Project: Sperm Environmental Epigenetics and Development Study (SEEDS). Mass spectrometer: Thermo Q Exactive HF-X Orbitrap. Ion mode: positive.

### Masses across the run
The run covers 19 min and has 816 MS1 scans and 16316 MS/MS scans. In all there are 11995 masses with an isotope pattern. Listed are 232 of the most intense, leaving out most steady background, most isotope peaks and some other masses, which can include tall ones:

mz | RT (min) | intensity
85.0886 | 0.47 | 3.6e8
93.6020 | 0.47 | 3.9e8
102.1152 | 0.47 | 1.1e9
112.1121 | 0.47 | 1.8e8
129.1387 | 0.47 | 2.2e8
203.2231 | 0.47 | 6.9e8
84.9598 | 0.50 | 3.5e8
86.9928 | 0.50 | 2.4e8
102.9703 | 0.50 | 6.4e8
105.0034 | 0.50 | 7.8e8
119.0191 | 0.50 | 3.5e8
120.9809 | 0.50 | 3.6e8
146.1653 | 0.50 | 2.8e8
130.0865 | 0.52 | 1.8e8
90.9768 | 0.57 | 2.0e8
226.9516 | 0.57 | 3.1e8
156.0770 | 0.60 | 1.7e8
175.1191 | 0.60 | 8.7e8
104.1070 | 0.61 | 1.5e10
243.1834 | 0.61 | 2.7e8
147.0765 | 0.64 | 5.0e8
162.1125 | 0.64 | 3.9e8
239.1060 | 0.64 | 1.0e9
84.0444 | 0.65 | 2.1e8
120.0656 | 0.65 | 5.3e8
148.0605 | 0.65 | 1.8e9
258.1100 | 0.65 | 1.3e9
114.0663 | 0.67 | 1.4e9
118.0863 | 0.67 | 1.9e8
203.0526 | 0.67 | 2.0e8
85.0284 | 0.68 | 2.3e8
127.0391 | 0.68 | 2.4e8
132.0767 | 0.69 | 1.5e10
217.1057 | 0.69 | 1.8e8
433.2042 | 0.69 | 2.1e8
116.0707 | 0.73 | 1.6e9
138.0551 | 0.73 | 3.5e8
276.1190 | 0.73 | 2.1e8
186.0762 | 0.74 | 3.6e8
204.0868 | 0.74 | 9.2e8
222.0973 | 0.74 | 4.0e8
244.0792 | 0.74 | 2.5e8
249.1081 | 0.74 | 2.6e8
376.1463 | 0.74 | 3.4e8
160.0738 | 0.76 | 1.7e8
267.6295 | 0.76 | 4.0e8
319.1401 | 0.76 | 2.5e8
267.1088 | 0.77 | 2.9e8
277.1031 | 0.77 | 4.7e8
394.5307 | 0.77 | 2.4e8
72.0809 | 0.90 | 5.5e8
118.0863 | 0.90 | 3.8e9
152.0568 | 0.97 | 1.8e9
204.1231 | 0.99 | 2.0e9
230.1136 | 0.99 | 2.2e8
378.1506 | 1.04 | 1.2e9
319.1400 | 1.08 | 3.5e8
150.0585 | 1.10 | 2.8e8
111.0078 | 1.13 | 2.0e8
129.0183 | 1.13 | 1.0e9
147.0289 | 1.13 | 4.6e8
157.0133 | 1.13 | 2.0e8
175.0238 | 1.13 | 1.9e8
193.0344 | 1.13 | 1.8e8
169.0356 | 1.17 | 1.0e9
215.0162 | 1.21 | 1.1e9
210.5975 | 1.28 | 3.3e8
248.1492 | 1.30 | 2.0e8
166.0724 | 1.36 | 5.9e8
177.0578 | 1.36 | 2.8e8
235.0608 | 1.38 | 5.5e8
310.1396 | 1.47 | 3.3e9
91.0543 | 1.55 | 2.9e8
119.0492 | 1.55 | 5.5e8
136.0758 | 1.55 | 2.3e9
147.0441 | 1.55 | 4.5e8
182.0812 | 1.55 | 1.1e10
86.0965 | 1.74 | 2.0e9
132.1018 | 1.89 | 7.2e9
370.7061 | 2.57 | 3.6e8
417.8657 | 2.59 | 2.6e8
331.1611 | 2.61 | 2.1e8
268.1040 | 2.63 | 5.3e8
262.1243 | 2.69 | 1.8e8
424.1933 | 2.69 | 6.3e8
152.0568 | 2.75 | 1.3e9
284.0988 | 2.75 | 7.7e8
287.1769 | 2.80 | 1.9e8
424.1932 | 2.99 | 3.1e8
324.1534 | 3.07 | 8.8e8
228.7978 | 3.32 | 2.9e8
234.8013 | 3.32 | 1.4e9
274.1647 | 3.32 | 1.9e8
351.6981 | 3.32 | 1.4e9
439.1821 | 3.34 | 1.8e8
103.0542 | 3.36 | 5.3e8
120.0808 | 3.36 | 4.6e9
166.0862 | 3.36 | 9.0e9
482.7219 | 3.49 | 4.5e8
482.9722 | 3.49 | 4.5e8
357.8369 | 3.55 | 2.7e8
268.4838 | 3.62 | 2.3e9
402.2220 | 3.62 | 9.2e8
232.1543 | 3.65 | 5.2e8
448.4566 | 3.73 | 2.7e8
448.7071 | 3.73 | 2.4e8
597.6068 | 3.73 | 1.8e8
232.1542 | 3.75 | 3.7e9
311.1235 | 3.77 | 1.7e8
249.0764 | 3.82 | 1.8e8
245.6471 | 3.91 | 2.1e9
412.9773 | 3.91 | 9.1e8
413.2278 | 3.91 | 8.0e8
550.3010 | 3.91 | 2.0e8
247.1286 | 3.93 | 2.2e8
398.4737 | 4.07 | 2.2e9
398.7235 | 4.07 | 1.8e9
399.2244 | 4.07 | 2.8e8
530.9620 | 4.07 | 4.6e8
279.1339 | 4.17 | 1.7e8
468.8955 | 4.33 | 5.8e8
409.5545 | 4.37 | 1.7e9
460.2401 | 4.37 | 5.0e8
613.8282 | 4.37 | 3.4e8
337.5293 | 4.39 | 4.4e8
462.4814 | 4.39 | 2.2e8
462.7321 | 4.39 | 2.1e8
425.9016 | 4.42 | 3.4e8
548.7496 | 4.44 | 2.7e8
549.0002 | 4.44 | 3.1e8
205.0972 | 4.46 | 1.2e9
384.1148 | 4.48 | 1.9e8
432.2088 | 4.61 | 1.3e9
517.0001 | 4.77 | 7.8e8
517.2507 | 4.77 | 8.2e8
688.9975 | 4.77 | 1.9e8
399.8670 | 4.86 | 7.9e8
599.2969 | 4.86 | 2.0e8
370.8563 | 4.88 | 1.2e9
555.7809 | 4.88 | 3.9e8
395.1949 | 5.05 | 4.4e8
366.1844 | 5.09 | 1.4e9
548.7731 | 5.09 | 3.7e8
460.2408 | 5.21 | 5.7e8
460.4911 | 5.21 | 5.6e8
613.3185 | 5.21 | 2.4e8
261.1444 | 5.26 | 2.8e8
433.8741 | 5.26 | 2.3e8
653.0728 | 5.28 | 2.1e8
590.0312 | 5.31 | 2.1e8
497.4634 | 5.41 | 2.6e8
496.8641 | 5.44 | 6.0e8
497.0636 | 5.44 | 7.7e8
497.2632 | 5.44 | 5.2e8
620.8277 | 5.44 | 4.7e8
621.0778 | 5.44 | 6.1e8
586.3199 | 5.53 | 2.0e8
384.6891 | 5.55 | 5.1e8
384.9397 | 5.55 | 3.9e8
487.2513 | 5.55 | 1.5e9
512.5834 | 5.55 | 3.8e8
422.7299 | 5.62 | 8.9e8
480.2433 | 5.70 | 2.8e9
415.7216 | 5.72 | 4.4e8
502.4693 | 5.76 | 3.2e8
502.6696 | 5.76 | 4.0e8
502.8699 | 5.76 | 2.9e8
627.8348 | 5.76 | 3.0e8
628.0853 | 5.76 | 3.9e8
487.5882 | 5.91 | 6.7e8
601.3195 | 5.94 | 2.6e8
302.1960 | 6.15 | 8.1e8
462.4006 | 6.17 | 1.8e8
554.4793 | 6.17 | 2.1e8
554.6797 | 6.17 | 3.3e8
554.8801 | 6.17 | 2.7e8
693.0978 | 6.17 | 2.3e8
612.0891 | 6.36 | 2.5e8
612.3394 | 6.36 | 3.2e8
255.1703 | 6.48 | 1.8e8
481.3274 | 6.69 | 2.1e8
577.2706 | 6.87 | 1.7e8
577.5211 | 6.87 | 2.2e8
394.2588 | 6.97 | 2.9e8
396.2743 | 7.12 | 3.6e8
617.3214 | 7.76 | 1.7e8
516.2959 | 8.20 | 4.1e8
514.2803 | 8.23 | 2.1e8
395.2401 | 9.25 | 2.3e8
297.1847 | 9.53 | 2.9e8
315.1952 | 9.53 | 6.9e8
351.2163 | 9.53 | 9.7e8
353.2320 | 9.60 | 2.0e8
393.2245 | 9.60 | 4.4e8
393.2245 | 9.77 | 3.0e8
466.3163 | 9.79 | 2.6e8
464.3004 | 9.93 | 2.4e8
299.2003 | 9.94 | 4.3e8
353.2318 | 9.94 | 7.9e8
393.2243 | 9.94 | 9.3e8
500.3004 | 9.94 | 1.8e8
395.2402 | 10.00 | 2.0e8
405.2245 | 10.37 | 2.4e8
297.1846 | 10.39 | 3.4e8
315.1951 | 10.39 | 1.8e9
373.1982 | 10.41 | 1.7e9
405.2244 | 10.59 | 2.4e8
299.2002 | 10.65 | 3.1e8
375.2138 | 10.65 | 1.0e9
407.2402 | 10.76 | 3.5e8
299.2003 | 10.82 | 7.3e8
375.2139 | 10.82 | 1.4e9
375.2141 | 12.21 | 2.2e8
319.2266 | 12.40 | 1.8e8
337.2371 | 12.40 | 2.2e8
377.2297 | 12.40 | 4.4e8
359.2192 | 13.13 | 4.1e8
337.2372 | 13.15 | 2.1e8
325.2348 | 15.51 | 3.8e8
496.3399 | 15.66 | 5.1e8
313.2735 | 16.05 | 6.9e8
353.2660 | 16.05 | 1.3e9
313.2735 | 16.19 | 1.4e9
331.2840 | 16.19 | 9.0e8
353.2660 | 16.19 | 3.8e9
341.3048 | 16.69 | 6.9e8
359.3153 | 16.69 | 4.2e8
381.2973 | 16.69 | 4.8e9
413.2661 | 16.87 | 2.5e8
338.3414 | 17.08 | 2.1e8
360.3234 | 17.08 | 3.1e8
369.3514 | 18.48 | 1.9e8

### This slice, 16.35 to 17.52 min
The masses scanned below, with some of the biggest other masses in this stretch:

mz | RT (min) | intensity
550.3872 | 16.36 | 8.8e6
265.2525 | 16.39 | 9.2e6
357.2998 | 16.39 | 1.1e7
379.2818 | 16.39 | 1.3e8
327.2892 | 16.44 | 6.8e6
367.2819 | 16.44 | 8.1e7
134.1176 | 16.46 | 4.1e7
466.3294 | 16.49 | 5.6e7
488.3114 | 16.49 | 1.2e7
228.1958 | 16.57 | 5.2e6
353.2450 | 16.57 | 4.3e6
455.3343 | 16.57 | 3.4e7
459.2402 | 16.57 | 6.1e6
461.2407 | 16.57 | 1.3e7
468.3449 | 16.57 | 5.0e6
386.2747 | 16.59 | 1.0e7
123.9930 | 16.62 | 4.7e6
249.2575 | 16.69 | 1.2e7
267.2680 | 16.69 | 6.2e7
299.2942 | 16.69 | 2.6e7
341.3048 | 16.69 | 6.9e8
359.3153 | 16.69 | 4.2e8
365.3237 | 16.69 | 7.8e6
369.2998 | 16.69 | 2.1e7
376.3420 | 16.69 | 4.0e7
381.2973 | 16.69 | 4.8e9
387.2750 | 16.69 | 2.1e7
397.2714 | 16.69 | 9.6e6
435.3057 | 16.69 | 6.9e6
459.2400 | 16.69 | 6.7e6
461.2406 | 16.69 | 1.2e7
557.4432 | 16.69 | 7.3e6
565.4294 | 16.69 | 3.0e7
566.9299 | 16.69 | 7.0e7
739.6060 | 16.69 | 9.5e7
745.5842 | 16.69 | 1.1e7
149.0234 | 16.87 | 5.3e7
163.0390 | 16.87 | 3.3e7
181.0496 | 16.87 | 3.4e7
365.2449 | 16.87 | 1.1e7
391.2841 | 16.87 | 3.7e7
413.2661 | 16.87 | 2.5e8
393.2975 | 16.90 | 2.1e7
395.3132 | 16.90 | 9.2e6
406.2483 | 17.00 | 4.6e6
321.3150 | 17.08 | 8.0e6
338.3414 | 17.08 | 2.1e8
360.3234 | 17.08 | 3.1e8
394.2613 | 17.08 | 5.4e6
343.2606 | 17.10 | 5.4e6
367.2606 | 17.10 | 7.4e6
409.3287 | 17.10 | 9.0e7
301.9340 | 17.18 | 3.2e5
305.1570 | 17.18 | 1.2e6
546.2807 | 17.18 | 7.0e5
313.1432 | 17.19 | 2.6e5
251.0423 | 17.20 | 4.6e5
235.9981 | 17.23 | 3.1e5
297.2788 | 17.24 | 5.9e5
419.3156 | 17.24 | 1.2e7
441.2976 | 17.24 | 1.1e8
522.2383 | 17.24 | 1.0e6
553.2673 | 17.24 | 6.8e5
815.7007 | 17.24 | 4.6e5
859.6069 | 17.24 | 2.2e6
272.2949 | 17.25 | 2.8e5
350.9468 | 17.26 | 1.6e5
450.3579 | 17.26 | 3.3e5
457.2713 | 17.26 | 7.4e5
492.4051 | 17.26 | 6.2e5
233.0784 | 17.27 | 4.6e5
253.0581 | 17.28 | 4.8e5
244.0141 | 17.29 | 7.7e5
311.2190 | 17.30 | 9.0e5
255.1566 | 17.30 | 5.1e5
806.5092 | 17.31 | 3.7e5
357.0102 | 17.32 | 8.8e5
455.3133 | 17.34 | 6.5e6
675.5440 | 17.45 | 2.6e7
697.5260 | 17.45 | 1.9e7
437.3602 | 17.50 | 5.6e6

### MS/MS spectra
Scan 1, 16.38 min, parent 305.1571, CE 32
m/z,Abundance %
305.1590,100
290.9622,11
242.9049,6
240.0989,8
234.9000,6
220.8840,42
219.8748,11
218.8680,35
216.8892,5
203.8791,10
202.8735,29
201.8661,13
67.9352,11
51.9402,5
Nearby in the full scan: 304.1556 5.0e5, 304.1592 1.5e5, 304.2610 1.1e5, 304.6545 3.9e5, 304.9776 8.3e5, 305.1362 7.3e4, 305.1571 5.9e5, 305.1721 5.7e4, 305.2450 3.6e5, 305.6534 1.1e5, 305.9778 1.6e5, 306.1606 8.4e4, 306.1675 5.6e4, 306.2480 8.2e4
No confident formula. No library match. The spectrum may be mixed.

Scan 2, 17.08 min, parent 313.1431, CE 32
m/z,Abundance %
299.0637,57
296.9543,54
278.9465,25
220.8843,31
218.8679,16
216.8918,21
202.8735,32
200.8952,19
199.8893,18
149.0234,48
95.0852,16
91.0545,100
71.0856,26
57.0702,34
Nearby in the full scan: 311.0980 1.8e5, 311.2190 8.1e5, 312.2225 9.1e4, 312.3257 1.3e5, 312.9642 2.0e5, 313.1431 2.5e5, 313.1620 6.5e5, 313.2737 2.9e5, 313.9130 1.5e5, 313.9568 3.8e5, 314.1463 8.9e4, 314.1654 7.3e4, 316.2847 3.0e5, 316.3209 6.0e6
[M+H]+ of C19H20O4; a weak lead is Benzyl butyl phthalate, CCCCOC(=O)c1ccccc1C(=O)OCc1ccccc1 or something close to it. The spectrum may be mixed.

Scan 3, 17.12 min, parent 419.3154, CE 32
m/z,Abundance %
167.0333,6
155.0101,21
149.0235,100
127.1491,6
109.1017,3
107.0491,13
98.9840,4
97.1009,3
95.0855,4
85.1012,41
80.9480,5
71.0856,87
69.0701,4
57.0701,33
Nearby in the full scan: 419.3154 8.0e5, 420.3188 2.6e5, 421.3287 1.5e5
Ion C26H43O4+; neutral C26H42O4, RDBE 6; structure open.
Peak formulas, by exact mass:
- 167.0333 C8H7O4+
- 149.0235 C8H5O3+
- 127.1491 C9H19+
- 107.0491 C7H7O+
- 95.0855 C7H11+
- 85.1012 C6H13+
- 71.0856 C5H11+
- 57.0701 C4H9+

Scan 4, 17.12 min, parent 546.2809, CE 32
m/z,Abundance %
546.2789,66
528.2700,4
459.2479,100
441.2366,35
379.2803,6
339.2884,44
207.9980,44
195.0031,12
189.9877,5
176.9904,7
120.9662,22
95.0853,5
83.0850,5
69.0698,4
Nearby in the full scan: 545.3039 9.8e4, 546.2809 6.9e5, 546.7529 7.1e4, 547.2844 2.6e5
[M+Na]+ of LPS 18:1, C24H46NO9P.
Peak formulas, by exact mass:
- 546.2789 C24H46NNaO9P+ (precursor)
- 459.2479 C21H41NaO7P+ (loss of C3H5NO2)
- 207.9980 C3H8NNaO6P+
- 195.0031 C3H9NaO6P+
- 189.9877 C3H6NNaO5P+
- 95.0853 C7H11+
- 83.0850 C6H11+
- 69.0698 C5H9+

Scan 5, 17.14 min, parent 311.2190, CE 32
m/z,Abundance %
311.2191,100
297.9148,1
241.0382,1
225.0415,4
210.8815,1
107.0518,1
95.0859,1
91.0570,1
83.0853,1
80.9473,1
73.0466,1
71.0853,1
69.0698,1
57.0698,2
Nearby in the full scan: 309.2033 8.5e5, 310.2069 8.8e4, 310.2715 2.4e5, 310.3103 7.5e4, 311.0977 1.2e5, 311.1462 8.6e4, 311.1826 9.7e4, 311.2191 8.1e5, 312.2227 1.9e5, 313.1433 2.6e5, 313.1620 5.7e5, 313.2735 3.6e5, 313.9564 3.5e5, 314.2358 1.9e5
Reads as magnesium adduct ion (MgC18H32ONa+).

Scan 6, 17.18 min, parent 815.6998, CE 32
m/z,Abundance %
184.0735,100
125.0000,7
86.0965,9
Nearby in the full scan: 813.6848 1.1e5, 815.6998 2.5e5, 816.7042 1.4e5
[M+H]+ of SM 42:1;O2, C47H95N2O6P.
Peak formulas, by exact mass:
- 184.0735 C5H15NO4P+
- 125.0000 C2H6O4P+
- 86.0965 C5H12N+

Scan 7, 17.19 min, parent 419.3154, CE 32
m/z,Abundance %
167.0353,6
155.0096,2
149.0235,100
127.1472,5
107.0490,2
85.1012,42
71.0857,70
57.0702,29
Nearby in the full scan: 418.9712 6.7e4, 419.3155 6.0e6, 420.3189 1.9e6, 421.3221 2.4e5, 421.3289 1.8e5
Level 4: C26H42O4 | [M+H]+.
Peak formulas, by exact mass:
- 149.0235 C8H5O3+
- 85.1012 C6H13+
- 71.0857 C5H11+
- 57.0702 C4H9+

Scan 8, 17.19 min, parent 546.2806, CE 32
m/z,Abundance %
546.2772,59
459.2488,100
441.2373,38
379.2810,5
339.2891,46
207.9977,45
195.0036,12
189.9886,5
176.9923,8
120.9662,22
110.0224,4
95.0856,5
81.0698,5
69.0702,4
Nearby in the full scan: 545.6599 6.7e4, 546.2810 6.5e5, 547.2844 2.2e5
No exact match. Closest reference: LPE 18:1 ([M+Na]+ 502.2904), shifted by +43.9898 (+CO2). Likely C24H46NO9P, observed as [M+Na]+. Reads as a carboxyl group added. Treat the relationship as a lead only.
Peak formulas, by exact mass:
- 546.2772 C24H46NNaO9P+ (precursor)
- 459.2488 C21H41NaO7P+ (loss of C3H5NO2)
- 441.2373 C21H39NaO6P+
- 379.2810 C21H40NaO4+
- 339.2891 C21H39O3+
- 207.9977 C3H8NNaO6P+
- 195.0036 C3H9NaO6P+
- 189.9886 C3H6NNaO5P+
- 176.9923 C3H7NaO5P+
- 95.0856 C7H11+
- 81.0698 C6H9+

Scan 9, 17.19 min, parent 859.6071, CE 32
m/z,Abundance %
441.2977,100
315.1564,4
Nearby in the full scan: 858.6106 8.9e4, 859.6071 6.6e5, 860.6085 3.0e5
Comes out with scan 7, and together they fit one molecule, C26H42O4, as [M+H]+ there and [2M+Na]+ here. That would make the ion C52H84NaO8+.
Peak formulas, by exact mass:
- 441.2977 C26H42NaO4+

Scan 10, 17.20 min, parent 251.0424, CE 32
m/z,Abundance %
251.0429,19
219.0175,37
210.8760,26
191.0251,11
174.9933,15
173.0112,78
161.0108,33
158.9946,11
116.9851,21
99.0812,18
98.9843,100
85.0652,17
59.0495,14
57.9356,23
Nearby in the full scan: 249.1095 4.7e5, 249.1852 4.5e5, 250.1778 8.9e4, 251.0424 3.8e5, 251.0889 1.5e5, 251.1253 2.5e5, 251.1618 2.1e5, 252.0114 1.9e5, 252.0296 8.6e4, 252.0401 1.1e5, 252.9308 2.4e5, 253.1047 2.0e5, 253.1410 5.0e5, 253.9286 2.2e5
Losses from the precursor: CH4O to 219.0175. Small ions: 85.0652 C5H9O+, 59.0495 C3H7O+. No confident formula. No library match. The spectrum may be mixed.

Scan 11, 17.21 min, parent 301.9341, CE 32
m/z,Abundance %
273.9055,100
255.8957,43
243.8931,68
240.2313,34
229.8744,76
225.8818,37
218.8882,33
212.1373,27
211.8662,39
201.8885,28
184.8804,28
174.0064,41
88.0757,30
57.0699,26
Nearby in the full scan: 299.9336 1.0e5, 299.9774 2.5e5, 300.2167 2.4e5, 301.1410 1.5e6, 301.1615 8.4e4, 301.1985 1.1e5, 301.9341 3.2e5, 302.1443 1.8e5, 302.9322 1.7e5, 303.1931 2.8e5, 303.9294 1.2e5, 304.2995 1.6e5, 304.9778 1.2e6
Reads as inorganic or metal-containing ion.

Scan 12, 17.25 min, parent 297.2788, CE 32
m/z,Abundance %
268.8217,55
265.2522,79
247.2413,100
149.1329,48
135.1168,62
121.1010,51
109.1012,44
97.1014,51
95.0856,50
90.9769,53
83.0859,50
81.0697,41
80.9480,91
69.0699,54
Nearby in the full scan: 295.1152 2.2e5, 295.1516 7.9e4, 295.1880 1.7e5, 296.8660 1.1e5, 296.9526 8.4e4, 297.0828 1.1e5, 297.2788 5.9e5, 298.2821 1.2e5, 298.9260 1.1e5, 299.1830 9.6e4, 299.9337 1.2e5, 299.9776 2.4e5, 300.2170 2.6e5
Probably FA 18:1 methyl ester, C19H36O2, as [M+H]+.
Peak formulas, by exact mass:
- 265.2522 C18H33O+ (loss of CH4O)
- 247.2413 C18H31+
- 149.1329 C11H17+
- 135.1168 C10H15+
- 121.1010 C9H13+
- 109.1012 C8H13+
- 97.1014 C7H13+
- 95.0856 C7H11+
- 83.0859 C6H11+
- 81.0697 C6H9+
- 69.0699 C5H9+

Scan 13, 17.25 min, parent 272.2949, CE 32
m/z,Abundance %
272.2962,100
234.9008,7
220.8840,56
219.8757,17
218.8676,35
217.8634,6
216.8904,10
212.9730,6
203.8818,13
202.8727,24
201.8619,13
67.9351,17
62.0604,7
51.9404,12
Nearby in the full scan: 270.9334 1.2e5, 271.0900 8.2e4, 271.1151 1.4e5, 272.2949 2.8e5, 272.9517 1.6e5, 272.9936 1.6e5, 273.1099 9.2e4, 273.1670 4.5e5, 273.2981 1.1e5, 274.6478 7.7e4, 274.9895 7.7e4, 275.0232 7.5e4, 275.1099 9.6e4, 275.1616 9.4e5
Reads as inorganic or metal-containing ion. The spectrum may be mixed.

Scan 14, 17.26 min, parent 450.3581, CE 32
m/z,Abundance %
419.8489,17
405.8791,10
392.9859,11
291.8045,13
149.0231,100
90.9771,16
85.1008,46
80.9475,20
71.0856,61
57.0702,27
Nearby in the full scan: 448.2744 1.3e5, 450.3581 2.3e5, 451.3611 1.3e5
Ion C27H48NO4+, likely [M+NH4]+ of C27H44O4; structure open. Likely class: Benzene and substituted derivatives.
Candidates for C27H44O4 [M+NH4]+, with the chance of each:
- CC(C)CCCCCCCOC(=O)c1ccccc1C(=O)OCCCCCCC(C)C, p=0.11
- none of these, p=0.89
Peak formulas, by exact mass:
- 149.0231 C8H5O3+
- 85.1008 C6H13+
- 71.0856 C5H11+
- 57.0702 C4H9+

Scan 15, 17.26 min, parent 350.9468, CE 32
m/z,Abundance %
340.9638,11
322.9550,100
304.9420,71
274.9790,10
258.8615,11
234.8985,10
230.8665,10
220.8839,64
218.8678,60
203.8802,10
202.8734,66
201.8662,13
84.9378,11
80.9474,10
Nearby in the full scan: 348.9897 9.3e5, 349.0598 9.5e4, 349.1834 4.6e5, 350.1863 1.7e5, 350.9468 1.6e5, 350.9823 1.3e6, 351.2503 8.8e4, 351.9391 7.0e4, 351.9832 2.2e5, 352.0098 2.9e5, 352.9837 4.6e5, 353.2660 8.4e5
Reads as inorganic or metal-containing ion. The spectrum may be mixed.

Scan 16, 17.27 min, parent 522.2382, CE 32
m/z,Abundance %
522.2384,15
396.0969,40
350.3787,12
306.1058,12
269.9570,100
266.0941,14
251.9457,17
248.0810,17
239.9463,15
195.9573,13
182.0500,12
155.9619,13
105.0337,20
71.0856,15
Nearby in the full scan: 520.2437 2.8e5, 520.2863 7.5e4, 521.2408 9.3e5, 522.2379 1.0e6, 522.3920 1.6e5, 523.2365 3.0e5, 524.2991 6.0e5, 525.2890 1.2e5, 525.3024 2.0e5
Small ions: 71.0856 C5H11+. No confident formula. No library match.

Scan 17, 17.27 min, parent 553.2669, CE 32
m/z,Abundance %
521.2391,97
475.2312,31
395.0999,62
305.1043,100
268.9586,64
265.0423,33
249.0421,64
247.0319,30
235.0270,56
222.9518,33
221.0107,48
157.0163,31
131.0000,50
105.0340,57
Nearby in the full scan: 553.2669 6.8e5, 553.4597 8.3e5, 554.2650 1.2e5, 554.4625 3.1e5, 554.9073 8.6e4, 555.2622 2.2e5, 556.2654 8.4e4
No confident formula. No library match. The spectrum may be mixed.

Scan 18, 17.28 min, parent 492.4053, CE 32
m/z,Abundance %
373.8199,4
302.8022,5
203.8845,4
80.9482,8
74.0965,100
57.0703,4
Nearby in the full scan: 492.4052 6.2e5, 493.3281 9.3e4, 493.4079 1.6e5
Small ions: 74.0965 C4H12N+. Tentative formulas, best first: C30H54NO4+, score 0.76. Top candidate: [M+H]+ of C30H53NO4. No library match.

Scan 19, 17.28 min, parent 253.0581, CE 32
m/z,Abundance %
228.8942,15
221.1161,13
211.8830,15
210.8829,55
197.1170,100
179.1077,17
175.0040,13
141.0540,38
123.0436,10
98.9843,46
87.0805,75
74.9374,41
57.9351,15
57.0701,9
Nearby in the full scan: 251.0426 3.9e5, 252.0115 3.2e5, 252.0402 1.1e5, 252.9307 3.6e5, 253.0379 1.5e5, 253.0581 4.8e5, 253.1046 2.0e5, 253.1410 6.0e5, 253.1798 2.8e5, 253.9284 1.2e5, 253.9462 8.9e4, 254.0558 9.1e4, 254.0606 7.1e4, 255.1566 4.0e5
Small ions: 87.0805 C5H11O+, 57.0701 C4H9+. No confident formula. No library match. The spectrum may be mixed.

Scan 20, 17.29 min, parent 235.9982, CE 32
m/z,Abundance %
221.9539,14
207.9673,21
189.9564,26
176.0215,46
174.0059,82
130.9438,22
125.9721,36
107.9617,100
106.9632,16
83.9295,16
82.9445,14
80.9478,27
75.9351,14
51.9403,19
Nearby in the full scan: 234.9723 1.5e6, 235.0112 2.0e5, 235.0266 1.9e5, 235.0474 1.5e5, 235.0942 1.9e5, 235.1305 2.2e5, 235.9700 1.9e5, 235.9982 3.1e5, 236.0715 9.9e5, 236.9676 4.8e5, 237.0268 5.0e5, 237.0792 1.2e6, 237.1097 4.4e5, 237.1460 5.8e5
Reads as inorganic or metal-containing ion. The spectrum may be mixed.

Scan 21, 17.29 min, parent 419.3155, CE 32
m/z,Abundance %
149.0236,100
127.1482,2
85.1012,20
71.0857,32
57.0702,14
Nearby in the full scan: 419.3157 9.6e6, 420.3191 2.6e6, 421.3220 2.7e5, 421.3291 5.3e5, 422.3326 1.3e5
Level 4: C26H42O4 | [M+H]+.
Peak formulas, by exact mass:
- 149.0236 C8H5O3+
- 85.1012 C6H13+
- 71.0857 C5H11+
- 57.0702 C4H9+

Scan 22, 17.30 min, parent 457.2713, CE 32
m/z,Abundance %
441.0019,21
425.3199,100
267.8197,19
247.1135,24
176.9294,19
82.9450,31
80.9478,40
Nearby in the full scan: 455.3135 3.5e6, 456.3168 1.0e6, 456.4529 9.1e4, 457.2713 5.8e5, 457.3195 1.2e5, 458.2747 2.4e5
Comes out with scan 7, and the two masses fit one molecule, C26H42O4, as [M+H]+ there and [M+K]+ here. So this ion is probably C26H42KO4+.

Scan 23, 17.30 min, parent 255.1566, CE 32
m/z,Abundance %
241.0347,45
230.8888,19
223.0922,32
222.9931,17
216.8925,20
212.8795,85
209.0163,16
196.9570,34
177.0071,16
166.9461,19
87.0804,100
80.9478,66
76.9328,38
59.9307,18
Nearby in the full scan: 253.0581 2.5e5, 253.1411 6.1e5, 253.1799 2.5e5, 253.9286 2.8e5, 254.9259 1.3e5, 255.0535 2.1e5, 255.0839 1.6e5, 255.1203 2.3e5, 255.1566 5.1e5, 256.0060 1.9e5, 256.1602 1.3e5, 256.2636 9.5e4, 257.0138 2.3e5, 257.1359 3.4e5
Small ions: 87.0804 C5H11O+. No confident formula. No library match. The spectrum may be mixed.

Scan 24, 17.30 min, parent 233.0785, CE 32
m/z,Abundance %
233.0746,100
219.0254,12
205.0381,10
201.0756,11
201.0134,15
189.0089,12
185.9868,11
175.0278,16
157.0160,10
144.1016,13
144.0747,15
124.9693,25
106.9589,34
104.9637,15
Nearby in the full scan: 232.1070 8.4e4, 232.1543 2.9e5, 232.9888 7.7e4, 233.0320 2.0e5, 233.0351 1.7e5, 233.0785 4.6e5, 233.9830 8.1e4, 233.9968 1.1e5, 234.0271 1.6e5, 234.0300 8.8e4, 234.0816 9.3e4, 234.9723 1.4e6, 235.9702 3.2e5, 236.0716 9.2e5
No confident formula. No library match.

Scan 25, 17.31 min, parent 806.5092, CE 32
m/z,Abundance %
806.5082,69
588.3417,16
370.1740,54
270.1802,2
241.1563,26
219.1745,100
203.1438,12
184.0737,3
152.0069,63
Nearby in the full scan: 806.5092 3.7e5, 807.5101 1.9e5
Tentatively Irganox 3114, CC(C)(C)c1cc(Cn2c(=O)n(Cc3cc(C(C)(C)C)c(O)c(C(C)(C)C)c3)c(=O)n(Cc3cc(C(C)(C)C)c(O)c(C(C)(C)C)c3)c2=O)cc(C(C)(C)C)c1O (C48H69N3O6, [M+Na]+). Likely class: Benzene and substituted derivatives.
Candidates for C48H69N3O6 [M+Na]+, with the chance of each:
- Irganox 3114, CC(C)(C)c1cc(Cn2c(=O)n(Cc3cc(C(C)(C)C)c(O)c(C(C)(C)C)c3)c(=O)n(Cc3cc(C(C)(C)C)c(O)c(C(C)(C)C)c3)c2=O)cc(C(C)(C)C)c1O, p=0.69
- none of these, p=0.31
Peak formulas, by exact mass:
- 806.5082 C48H69N3NaO6+ (precursor)
- 370.1740 C18H25N3NaO4+
- 241.1563 C15H22NaO+
- 219.1745 C15H23O+
- 203.1438 C14H19O+
- 152.0069 C3H3N3NaO3+

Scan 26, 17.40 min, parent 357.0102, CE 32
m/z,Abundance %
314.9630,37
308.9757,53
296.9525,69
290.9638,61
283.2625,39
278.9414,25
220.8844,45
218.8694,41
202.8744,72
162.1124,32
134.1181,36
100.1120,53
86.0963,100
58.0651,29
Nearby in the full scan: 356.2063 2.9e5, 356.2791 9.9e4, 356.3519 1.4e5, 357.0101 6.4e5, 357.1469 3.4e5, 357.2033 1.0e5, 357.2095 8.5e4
Reads as inorganic or metal-containing ion. The spectrum may be mixed.

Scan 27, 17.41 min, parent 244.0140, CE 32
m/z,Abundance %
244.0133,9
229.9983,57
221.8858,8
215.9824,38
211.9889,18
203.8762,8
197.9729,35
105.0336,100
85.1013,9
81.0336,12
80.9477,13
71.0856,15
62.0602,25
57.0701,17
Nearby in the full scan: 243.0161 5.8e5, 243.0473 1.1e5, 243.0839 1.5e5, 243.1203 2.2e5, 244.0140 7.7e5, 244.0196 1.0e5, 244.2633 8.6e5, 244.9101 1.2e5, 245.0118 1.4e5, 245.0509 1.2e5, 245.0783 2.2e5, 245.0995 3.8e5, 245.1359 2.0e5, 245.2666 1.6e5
Losses from the precursor: C2H4 to 215.9824, C2H6O to 197.9729. Small ions: 62.0602 C2H8NO+. No confident formula. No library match. The spectrum may be mixed.

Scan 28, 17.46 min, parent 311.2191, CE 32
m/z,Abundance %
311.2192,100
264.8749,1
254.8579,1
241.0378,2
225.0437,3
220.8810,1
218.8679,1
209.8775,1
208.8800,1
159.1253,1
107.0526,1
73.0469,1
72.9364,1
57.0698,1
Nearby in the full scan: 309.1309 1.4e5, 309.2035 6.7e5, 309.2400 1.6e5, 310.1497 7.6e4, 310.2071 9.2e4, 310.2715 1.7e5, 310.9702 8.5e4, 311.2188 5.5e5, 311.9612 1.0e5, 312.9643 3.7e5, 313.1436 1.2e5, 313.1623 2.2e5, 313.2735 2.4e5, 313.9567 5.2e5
Reads as magnesium adduct ion (MgC18H32ONa+).

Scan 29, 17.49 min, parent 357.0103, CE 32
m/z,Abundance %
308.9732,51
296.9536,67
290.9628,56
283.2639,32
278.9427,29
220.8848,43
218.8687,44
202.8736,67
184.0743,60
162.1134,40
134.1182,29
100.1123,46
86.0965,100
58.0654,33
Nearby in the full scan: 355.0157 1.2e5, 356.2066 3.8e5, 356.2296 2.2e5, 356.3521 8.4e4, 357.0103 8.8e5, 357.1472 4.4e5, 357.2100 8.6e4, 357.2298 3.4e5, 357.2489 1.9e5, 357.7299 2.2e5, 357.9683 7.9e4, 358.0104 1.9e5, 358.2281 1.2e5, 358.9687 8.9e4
Reads as inorganic or metal-containing ion. A better scan would help confirm this. The spectrum may be mixed.

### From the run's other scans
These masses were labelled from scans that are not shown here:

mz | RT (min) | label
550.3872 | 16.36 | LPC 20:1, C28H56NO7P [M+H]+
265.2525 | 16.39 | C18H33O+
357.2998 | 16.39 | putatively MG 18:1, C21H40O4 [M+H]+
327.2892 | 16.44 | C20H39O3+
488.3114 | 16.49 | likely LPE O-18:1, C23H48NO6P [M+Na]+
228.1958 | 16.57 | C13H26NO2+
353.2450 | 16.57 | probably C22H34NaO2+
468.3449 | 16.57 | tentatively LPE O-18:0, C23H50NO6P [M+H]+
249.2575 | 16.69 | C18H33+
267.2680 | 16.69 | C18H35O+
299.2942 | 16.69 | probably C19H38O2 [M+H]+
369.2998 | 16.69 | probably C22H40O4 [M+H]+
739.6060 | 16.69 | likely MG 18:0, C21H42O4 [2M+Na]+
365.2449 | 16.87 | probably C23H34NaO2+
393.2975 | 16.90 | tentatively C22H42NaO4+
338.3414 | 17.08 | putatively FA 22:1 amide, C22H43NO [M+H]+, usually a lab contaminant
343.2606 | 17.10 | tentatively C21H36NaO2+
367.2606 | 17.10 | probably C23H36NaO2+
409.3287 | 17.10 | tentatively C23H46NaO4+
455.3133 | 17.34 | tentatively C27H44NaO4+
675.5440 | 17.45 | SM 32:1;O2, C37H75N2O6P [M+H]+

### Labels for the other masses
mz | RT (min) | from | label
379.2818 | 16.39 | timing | probably [M+Na]+ of the molecule that gives 357.2998 (putatively MG 18:1)
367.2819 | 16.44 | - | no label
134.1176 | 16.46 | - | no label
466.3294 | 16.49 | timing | probably [M+H]+ of the molecule that gives 488.3114 (likely LPE O-18:1)
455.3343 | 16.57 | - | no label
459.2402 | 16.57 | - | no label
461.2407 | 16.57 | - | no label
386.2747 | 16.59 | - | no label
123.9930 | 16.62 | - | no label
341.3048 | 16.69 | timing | probably [M+H-H2O]+ of the molecule that gives 739.6060 (likely MG 18:0)
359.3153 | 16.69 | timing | probably [M+H]+ of the molecule that gives 739.6060 (likely MG 18:0)
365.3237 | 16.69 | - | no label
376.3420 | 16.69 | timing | probably [M+NH4]+ of the molecule that gives 739.6060 (likely MG 18:0)
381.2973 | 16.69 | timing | probably [M+Na]+ of the molecule that gives 739.6060 (likely MG 18:0)
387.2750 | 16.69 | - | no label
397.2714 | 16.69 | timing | probably [M+K]+ of the molecule that gives 739.6060 (likely MG 18:0)
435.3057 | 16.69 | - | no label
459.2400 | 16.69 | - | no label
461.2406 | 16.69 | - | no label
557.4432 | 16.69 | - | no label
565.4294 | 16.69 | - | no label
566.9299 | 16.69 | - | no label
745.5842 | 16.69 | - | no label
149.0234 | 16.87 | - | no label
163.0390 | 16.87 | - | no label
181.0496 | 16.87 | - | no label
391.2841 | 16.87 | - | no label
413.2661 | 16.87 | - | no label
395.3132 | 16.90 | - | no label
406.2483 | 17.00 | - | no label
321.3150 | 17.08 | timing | probably [M+H-NH3]+ of the molecule that gives 338.3414 (putatively FA 22:1 amide), usually a lab contaminant
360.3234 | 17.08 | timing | probably [M+Na]+ of the molecule that gives 338.3414 (putatively FA 22:1 amide), usually a lab contaminant
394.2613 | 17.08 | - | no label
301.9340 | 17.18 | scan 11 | probably an inorganic or metal-containing ion
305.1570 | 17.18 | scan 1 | no label
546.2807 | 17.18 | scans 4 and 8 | LPS 18:1, C24H46NO9P [M+Na]+
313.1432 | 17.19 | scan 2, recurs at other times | tentatively Benzyl butyl phthalate or an isomer, C19H20O4 [M+H]+ (the spectrum may be mixed), usually a lab contaminant (perhaps background, or a peak's tail)
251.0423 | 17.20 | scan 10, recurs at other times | no label (perhaps background, or a peak's tail)
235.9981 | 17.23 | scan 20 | probably an inorganic or metal-containing ion
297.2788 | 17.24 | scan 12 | likely FA 18:1 methyl ester, C19H36O2 [M+H]+
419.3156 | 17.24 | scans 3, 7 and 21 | probably C26H42O4 [M+H]+
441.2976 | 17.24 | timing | probably [M+Na]+ of the molecule that gives 419.3156 (C26H42O4)
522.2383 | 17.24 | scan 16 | no label
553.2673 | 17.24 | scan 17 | no label
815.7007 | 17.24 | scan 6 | SM 42:1;O2, C47H95N2O6P [M+H]+
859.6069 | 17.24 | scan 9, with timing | probably [2M+Na]+ of the molecule that gives 419.3156 (C26H42O4)
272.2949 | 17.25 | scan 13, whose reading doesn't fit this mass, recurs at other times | no label (perhaps background, or a peak's tail)
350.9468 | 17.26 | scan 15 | probably an inorganic or metal-containing ion
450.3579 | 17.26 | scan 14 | probably C27H44O4 [M+NH4]+
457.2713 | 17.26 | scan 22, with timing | probably [M+K]+ of the molecule that gives 419.3156 (C26H42O4)
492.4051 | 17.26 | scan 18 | no label
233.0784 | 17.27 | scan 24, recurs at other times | no label (perhaps background, or a peak's tail)
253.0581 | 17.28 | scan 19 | no label
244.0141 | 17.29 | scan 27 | no label
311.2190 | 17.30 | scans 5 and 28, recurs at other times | probably a magnesium adduct ion (perhaps background, or a peak's tail)
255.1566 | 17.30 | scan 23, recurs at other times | no label (perhaps background, or a peak's tail)
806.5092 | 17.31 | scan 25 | tentatively Irganox 3114, C48H69N3O6 [M+Na]+, usually a lab contaminant
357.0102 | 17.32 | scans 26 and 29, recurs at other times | probably an inorganic or metal-containing ion (perhaps background, or a peak's tail)
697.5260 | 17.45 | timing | probably [M+Na]+ of the molecule that gives 675.5440 (SM 32:1;O2)
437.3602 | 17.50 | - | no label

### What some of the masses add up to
- At 16.39 min, 2 masses probably come from one molecule, putatively MG 18:1 (C21H40O4): 357.2998 [M+H]+ and 379.2818 [M+Na]+.
- At 16.49 min, 2 masses probably come from one molecule, likely LPE O-18:1 (C23H48NO6P): 488.3114 [M+Na]+ and 466.3294 [M+H]+.
- At 16.69 min, 6 masses probably come from one molecule, likely MG 18:0 (C21H42O4): 739.6060 [2M+Na]+, 359.3153 [M+H]+, 381.2973 [M+Na]+, 376.3420 [M+NH4]+, 397.2714 [M+K]+ and 341.3048 [M+H-H2O]+.
- At 17.08 min, 3 masses probably come from one molecule, putatively FA 22:1 amide (C22H43NO), usually a lab contaminant: 338.3414 [M+H]+, 360.3234 [M+Na]+ and 321.3150 [M+H-NH3]+.
- At 17.24 min, 4 masses probably come from one molecule, C26H42O4: 419.3156 [M+H]+, 441.2976 [M+Na]+, 457.2713 [M+K]+ and 859.6069 [2M+Na]+.
- At 17.45 min, 2 masses probably come from one molecule, SM 32:1;O2 (C37H75N2O6P): 675.5440 [M+H]+ and 697.5260 [M+Na]+.